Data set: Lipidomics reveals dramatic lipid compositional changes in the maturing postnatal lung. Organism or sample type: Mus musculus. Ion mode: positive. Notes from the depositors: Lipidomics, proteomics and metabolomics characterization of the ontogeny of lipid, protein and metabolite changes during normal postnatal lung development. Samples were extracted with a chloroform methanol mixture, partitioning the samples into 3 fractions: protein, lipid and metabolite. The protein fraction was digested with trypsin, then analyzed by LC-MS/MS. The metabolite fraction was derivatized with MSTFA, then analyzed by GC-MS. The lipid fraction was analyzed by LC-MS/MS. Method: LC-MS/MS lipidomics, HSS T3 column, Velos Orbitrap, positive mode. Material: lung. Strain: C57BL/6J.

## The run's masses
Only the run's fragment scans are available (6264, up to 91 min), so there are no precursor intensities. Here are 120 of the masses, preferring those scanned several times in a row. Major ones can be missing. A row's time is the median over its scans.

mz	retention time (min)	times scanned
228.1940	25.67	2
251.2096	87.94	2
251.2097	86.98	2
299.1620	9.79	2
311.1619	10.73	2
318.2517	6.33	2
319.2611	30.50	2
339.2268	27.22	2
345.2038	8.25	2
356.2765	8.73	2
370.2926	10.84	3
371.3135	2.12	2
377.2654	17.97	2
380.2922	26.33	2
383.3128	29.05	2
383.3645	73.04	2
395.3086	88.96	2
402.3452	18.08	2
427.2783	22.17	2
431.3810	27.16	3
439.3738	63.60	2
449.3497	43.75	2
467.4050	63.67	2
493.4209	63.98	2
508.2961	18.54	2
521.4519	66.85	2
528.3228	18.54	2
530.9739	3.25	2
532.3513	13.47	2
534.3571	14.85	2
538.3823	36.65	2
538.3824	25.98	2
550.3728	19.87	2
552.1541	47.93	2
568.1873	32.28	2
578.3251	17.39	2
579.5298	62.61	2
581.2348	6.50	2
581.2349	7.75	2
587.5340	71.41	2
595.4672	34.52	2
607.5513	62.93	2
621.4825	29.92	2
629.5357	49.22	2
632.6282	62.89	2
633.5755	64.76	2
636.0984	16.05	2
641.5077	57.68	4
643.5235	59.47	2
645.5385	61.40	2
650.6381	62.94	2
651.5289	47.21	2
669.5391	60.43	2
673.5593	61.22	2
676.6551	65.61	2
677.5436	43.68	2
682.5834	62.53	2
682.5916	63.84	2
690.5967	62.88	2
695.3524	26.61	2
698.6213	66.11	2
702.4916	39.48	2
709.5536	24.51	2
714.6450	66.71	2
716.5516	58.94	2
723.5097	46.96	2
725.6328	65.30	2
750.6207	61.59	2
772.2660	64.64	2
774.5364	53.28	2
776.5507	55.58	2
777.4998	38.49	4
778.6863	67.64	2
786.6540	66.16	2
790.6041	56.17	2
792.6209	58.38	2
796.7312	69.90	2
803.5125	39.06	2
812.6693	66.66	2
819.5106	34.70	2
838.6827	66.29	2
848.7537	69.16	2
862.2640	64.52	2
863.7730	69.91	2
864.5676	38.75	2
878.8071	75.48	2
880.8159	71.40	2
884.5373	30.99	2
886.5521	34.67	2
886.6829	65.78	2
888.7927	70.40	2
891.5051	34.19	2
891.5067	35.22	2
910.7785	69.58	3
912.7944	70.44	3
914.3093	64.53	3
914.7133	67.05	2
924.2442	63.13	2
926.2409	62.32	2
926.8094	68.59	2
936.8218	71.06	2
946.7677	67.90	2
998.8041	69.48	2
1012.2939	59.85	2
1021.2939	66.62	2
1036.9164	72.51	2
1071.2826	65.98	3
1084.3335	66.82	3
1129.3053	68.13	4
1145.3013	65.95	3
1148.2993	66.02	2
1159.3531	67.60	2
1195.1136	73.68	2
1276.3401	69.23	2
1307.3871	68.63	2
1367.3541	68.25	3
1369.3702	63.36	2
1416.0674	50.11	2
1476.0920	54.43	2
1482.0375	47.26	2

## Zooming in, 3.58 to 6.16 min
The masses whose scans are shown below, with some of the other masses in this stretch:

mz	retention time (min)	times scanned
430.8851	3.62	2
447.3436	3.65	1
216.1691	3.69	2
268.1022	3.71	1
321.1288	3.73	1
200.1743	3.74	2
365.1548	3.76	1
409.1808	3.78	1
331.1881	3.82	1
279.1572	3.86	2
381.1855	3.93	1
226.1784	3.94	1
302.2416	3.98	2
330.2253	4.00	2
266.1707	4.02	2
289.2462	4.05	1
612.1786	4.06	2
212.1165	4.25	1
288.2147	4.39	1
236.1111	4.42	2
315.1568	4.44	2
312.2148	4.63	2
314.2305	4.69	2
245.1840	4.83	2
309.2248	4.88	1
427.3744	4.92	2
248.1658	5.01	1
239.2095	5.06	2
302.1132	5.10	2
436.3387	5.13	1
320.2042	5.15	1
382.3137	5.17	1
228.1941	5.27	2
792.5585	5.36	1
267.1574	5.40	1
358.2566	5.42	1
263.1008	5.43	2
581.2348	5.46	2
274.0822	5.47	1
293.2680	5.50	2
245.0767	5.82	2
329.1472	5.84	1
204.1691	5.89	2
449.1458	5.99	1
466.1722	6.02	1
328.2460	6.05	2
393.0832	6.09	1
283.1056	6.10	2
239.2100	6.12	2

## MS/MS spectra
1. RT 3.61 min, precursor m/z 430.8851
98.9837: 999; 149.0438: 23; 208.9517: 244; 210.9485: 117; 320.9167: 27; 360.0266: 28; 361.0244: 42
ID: Likely inorganic or metal-containing ion. Estimated probability 0.80.

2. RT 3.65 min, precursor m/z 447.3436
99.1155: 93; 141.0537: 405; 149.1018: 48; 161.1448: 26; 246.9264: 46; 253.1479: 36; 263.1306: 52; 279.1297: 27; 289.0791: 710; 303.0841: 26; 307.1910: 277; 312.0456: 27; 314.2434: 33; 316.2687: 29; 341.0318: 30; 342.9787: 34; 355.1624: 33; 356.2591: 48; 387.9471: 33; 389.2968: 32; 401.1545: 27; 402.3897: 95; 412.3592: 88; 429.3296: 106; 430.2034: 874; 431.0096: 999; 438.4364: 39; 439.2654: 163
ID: Ion formula probably C28H47O4+. Some main peaks are unassigned, so the spectrum may be mixed.

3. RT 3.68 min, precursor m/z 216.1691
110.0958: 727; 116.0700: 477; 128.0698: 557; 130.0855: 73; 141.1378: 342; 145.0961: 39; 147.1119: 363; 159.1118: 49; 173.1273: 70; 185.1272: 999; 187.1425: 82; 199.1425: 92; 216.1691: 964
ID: Ion C10H22N3O2+, likely [M+H]+ of C10H21N3O2; structure open. Estimated probability 0.82.
Assigned peaks:
  110.0958: C7H12N+
  116.0700: C5H10NO2+
  128.0698: C6H10NO2+
  130.0855: C6H12NO2+
  141.1378: C8H17N2+
  147.1119: C6H15N2O2+
  159.1118: C7H15N2O2+
  173.1273: C8H17N2O2+
  185.1272: C9H17N2O2+
  187.1425: C9H19N2O2+
  199.1425: C10H19N2O2+
  216.1691: precursor

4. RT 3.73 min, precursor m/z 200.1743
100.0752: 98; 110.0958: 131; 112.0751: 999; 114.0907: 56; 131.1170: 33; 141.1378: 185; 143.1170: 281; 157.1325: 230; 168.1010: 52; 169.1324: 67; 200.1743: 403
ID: Tentative formulas, best first: C10H22N3O+, score 0.72. Top candidate: [M+H]+ of C10H21N3O. Under C10H22N3O+: fragment formulas: 169.1324 C9H17N2O+, 157.1325 C8H17N2O+, 143.1170 C7H15N2O+, 141.1378 C8H17N2+, 114.0907 C6H12NO+, 112.0751 C6H10NO+, 110.0958 C7H12N+, 100.0752 C5H10NO+.

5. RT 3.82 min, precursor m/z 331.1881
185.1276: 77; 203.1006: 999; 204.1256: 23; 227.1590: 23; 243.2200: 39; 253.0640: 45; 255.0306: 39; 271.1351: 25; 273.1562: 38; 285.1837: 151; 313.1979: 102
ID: Ion formula probably C20H27O4+. Some main peaks are unassigned, so the spectrum may be mixed.

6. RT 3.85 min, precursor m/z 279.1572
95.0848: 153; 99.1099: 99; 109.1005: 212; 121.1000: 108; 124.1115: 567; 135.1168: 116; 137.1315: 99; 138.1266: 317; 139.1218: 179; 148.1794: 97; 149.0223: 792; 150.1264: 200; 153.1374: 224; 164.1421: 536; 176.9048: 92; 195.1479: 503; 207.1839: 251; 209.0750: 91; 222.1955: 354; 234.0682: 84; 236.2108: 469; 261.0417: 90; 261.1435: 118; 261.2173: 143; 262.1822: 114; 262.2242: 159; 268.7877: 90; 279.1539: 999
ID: Ion formula probably C16H23O4+.

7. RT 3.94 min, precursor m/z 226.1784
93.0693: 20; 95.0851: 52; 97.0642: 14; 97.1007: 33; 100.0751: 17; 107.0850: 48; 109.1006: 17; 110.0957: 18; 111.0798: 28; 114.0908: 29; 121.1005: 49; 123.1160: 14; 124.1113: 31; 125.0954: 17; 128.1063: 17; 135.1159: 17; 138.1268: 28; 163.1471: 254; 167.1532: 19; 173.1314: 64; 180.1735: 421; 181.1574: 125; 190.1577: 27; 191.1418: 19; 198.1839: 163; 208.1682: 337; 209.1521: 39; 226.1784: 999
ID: Composition C13H24NO2+; not identified further. Estimated probability 1.00.
Assigned peaks:
  93.0693: C7H9+
  95.0851: C7H11+
  97.1007: C7H13+
  100.0751: C5H10NO+
  107.0850: C8H11+
  109.1006: C8H13+
  110.0957: C7H12N+
  111.0798: C7H11O+
  114.0908: C6H12NO+
  121.1005: C9H13+
  124.1113: C8H14N+
  125.0954: C8H13O+
  128.1063: C7H14NO+
  135.1159: C10H15+
  138.1268: C9H16N+
  163.1471: C12H19+
  173.1314: C13H17+
  180.1735: C12H22N+
  181.1574: C12H21O+
  190.1577: C13H20N+
  191.1418: C13H19O+
  198.1839: C12H24NO+
  208.1682: C13H22NO+
  209.1521: C13H21O2+
  226.1784: precursor

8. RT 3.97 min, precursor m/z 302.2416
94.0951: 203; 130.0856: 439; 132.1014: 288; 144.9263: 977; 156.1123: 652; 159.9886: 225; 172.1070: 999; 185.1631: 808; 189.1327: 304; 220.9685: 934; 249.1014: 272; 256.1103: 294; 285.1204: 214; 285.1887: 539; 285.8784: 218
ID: Low-mass fragments fit 172.1070 C7H14N3O2+, 156.1123 C7H14N3O+, 132.1014 C6H14NO2+, 130.0856 C6H12NO2+.

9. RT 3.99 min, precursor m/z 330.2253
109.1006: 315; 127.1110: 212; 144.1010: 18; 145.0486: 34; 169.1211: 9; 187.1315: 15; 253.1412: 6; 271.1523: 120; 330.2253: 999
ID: Composition C17H32NO5+; not identified further. Estimated probability 0.96.
Assigned peaks:
  109.1006: C8H13+
  127.1110: C8H15O+
  144.1010: C7H14NO2+
  145.0486: C6H9O4+
  187.1315: C10H19O3+
  271.1523: C14H23O5+
  330.2253: precursor

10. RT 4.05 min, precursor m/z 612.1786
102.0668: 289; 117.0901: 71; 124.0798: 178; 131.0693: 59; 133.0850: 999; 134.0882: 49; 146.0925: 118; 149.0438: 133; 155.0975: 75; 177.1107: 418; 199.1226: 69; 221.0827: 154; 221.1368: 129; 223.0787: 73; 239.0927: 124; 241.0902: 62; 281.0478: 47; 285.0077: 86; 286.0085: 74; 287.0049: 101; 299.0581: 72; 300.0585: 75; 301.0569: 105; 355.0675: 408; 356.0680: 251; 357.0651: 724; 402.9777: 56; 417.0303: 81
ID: Low-mass fragments fit 133.0850 C6H13O3+, 117.0901 C6H13O2+. Commonly read as 133.0850 (polyethylene glycol unit), though other structures fit.

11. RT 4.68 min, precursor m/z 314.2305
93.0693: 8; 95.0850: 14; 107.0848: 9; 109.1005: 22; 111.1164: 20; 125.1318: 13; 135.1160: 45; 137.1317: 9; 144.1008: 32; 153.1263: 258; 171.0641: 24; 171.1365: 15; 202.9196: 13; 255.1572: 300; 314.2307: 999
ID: Composition C17H32NO4+; not identified further. Estimated probability 1.00. Class: Fatty Acyls.
Assigned peaks:
  95.0850: C7H11+
  109.1005: C8H13+
  111.1164: C8H15+
  125.1318: C9H17+
  135.1160: C10H15+
  144.1008: C7H14NO2+
  153.1263: C10H17O+
  171.0641: C8H11O4+
  171.1365: C10H19O2+
  255.1572: C14H23O4+
  314.2307: precursor

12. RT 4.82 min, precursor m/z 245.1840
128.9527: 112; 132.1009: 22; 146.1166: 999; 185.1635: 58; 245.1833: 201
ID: Ion C12H25N2O3+, likely [M+H]+ of C12H24N2O3; structure open. Estimated probability 0.98.
Assigned peaks:
  146.1166: C7H16NO2+
  185.1635: C10H21N2O+
  245.1833: precursor

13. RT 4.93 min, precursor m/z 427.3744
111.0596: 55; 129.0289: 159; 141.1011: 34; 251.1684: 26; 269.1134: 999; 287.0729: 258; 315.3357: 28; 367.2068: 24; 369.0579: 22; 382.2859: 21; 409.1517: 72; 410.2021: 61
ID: Composition C26H51O4+; not identified further. A better scan would help confirm this. Some main peaks are unassigned, so the spectrum may be mixed.

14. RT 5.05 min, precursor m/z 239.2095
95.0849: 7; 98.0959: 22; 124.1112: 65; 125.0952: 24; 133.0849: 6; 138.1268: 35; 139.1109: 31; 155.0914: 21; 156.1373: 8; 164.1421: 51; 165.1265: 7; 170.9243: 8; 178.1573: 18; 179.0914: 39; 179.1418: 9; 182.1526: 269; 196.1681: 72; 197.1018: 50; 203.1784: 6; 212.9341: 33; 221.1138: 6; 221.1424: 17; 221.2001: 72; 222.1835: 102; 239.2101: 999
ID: Composition C14H27N2O+; not identified further. Estimated probability 0.95.
Assigned peaks:
  98.0959: C6H12N+
  124.1112: C8H14N+
  125.0952: C8H13O+
  138.1268: C9H16N+
  139.1109: C9H15O+
  164.1421: C11H18N+
  178.1573: C12H20N+
  182.1526: C11H20NO+
  196.1681: C12H22NO+
  221.2001: C14H25N2+
  222.1835: C14H24NO+
  239.2101: precursor

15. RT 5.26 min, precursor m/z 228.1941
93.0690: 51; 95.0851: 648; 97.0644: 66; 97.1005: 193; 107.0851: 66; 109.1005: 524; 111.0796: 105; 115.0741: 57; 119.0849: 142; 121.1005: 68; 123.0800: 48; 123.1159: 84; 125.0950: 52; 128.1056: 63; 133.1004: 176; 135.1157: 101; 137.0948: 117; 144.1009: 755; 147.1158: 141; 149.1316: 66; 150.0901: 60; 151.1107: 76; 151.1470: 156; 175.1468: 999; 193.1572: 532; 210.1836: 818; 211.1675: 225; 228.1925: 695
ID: Composition C13H26NO2+; not identified further. Estimated probability 1.00.
Assigned peaks:
  93.0690: C7H9+
  95.0851: C7H11+
  97.0644: C6H9O+
  97.1005: C7H13+
  107.0851: C8H11+
  109.1005: C8H13+
  111.0796: C7H11O+
  115.0741: C6H11O2+
  119.0849: C9H11+
  121.1005: C9H13+
  123.0800: C8H11O+
  123.1159: C9H15+
  125.0950: C8H13O+
  128.1056: C7H14NO+
  133.1004: C10H13+
  135.1157: C10H15+
  144.1009: C7H14NO2+
  147.1158: C11H15+
  149.1316: C11H17+
  151.1107: C10H15O+
  151.1470: C11H19+
  175.1468: C13H19+
  193.1572: C13H21O+
  210.1836: C13H24NO+
  211.1675: C13H23O2+
  228.1925: precursor

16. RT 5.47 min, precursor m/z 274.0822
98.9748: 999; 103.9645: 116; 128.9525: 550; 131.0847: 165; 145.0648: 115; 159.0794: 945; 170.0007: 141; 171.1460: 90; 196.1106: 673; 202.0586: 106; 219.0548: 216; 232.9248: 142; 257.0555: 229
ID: Mass differences fit NH3 to 257.0555. Low-mass fragments fit 131.0847 C10H11+.

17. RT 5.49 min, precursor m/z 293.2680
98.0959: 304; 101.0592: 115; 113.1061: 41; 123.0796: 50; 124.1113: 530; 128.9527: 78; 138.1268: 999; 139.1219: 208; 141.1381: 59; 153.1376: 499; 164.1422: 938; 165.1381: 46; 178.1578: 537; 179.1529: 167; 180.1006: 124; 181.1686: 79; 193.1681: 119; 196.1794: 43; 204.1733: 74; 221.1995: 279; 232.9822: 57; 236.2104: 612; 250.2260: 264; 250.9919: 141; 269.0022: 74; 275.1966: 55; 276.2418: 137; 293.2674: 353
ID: Ion C17H33N4+, likely [M+H]+ of C17H32N4; structure open. Estimated probability 0.95.
Assigned peaks:
  98.0959: C6H12N+
  113.1061: C6H13N2+
  124.1113: C8H14N+
  138.1268: C9H16N+
  139.1219: C8H15N2+
  141.1381: C8H17N2+
  153.1376: C9H17N2+
  164.1422: C11H18N+
  165.1381: C10H17N2+
  178.1578: C12H20N+
  179.1529: C11H19N2+
  181.1686: C11H21N2+
  193.1681: C12H21N2+
  196.1794: C11H22N3+
  204.1733: C14H22N+
  221.1995: C14H25N2+
  236.2104: C14H26N3+
  250.2260: C15H28N3+
  276.2418: C17H30N3+
  293.2674: precursor

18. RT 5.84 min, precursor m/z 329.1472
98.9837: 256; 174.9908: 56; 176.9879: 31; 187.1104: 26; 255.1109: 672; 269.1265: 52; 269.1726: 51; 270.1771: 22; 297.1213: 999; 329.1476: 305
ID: Ion C18H21N2O4+, likely [M+H]+ of C18H20N2O4; structure open. Estimated probability 0.94.
Assigned peaks:
  255.1109: C15H15N2O2+
  269.1265: C16H17N2O2+
  297.1213: C17H17N2O3+
  329.1476: precursor
Candidates for C18H20N2O4 [M+H]+, with the chance of each:
  C=CC1=C(C)C(=O)NC1=Cc1[nH]c(C=O)c(CCC(=O)OC)c1C 0.07
  CCC1=C2CCc3c([nH]c(C=O)c3CCC(=O)OC)C=C2NC1=O 0.07
  C=CC1=C(C)C(=Cc2[nH]c(C=O)c(CCC(=O)OC)c2C)NC1=O 0.07
  other 0.79

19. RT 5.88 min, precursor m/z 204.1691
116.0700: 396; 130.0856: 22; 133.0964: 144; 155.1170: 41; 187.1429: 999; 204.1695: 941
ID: Composition C9H22N3O2+; not identified further. Estimated probability 0.99.
Assigned peaks:
  116.0700: C5H10NO2+
  133.0964: C5H13N2O2+
  155.1170: C8H15N2O+
  187.1429: C9H19N2O2+
  204.1695: precursor
Candidates for C9H21N3O2 [M+H]+, with the chance of each:
  methyl N-[3-(4-aminobutylamino)propyl]carbamate, COC(=O)NCCCNCCCCN 0.10
  NCCCNCCCCNC(=O)CO (in silico) 0.03
  methyl N-[4-(3-aminopropylamino)butyl]carbamate, COC(=O)NCCCCNCCCN (in silico) 0.03
  other 0.84

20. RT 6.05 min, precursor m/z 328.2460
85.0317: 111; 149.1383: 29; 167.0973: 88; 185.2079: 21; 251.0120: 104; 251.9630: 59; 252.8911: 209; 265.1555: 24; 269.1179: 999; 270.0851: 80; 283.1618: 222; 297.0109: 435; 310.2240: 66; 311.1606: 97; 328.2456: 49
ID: Ion formula probably C18H34NO4+. A better scan would help confirm this. Some main peaks are unassigned, so the spectrum may be mixed.

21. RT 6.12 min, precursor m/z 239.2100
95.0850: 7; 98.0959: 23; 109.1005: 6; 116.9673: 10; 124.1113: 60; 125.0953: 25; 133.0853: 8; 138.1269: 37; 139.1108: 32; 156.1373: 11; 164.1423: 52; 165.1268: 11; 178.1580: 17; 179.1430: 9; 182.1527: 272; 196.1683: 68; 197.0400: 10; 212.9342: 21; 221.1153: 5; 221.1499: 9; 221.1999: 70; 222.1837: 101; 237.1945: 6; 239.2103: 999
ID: Ion C14H27N2O+, likely [M+H]+ of C14H26N2O; structure open. Estimated probability 0.72.
Assigned peaks:
  98.0959: C6H12N+
  124.1113: C8H14N+
  125.0953: C8H13O+
  138.1269: C9H16N+
  139.1108: C9H15O+
  164.1423: C11H18N+
  165.1268: C11H17O+
  178.1580: C12H20N+
  182.1527: C11H20NO+
  196.1683: C12H22NO+
  221.1999: C14H25N2+
  222.1837: C14H24NO+
  239.2103: precursor

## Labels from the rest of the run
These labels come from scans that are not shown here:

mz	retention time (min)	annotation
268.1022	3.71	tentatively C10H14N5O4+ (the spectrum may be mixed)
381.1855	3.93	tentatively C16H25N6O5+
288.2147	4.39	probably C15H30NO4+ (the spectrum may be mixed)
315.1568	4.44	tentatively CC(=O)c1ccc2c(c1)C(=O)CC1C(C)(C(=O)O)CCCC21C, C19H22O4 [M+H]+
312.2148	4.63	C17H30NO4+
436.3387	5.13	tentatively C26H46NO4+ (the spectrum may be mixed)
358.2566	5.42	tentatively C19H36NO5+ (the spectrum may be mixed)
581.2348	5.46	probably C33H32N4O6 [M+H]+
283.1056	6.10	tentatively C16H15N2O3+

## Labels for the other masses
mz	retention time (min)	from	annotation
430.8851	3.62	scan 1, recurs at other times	probably an inorganic or metal-containing ion (perhaps background, or a peak's tail)
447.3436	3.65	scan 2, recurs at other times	tentatively C28H47O4+ (the spectrum may be mixed) (perhaps background, or a peak's tail)
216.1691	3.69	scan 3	probably C10H21N3O2 [M+H]+
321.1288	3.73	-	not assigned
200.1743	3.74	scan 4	not assigned
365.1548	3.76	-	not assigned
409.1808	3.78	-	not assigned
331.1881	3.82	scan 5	tentatively C20H27O4+ (the spectrum may be mixed)
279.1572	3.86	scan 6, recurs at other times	tentatively C16H23O4+ (perhaps background, or a peak's tail)
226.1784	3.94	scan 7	C13H24NO2+
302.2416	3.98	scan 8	not assigned
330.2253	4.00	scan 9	C17H32NO5+
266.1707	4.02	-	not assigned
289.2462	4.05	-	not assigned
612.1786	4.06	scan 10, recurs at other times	not assigned (perhaps background, or a peak's tail)
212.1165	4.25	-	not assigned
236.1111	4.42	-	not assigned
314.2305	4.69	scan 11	C17H32NO4+
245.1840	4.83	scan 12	probably C12H24N2O3 [M+H]+
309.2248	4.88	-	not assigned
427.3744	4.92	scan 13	probably C26H51O4+ (the spectrum may be mixed)
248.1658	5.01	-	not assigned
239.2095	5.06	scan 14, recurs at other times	C14H27N2O+ (perhaps background, or a peak's tail)
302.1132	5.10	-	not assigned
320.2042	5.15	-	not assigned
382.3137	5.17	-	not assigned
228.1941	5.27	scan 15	C13H26NO2+
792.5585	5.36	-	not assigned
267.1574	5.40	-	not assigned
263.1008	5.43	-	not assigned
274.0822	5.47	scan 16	not assigned
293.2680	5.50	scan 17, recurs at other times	probably C17H32N4 [M+H]+ (perhaps background, or a peak's tail)
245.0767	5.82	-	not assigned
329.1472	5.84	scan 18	probably C18H20N2O4 [M+H]+
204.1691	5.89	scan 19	C9H22N3O2+
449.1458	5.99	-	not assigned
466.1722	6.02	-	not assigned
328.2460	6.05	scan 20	tentatively C18H34NO4+ (the spectrum may be mixed)
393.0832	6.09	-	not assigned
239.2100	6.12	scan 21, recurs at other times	probably C14H26N2O [M+H]+ (perhaps background, or a peak's tail)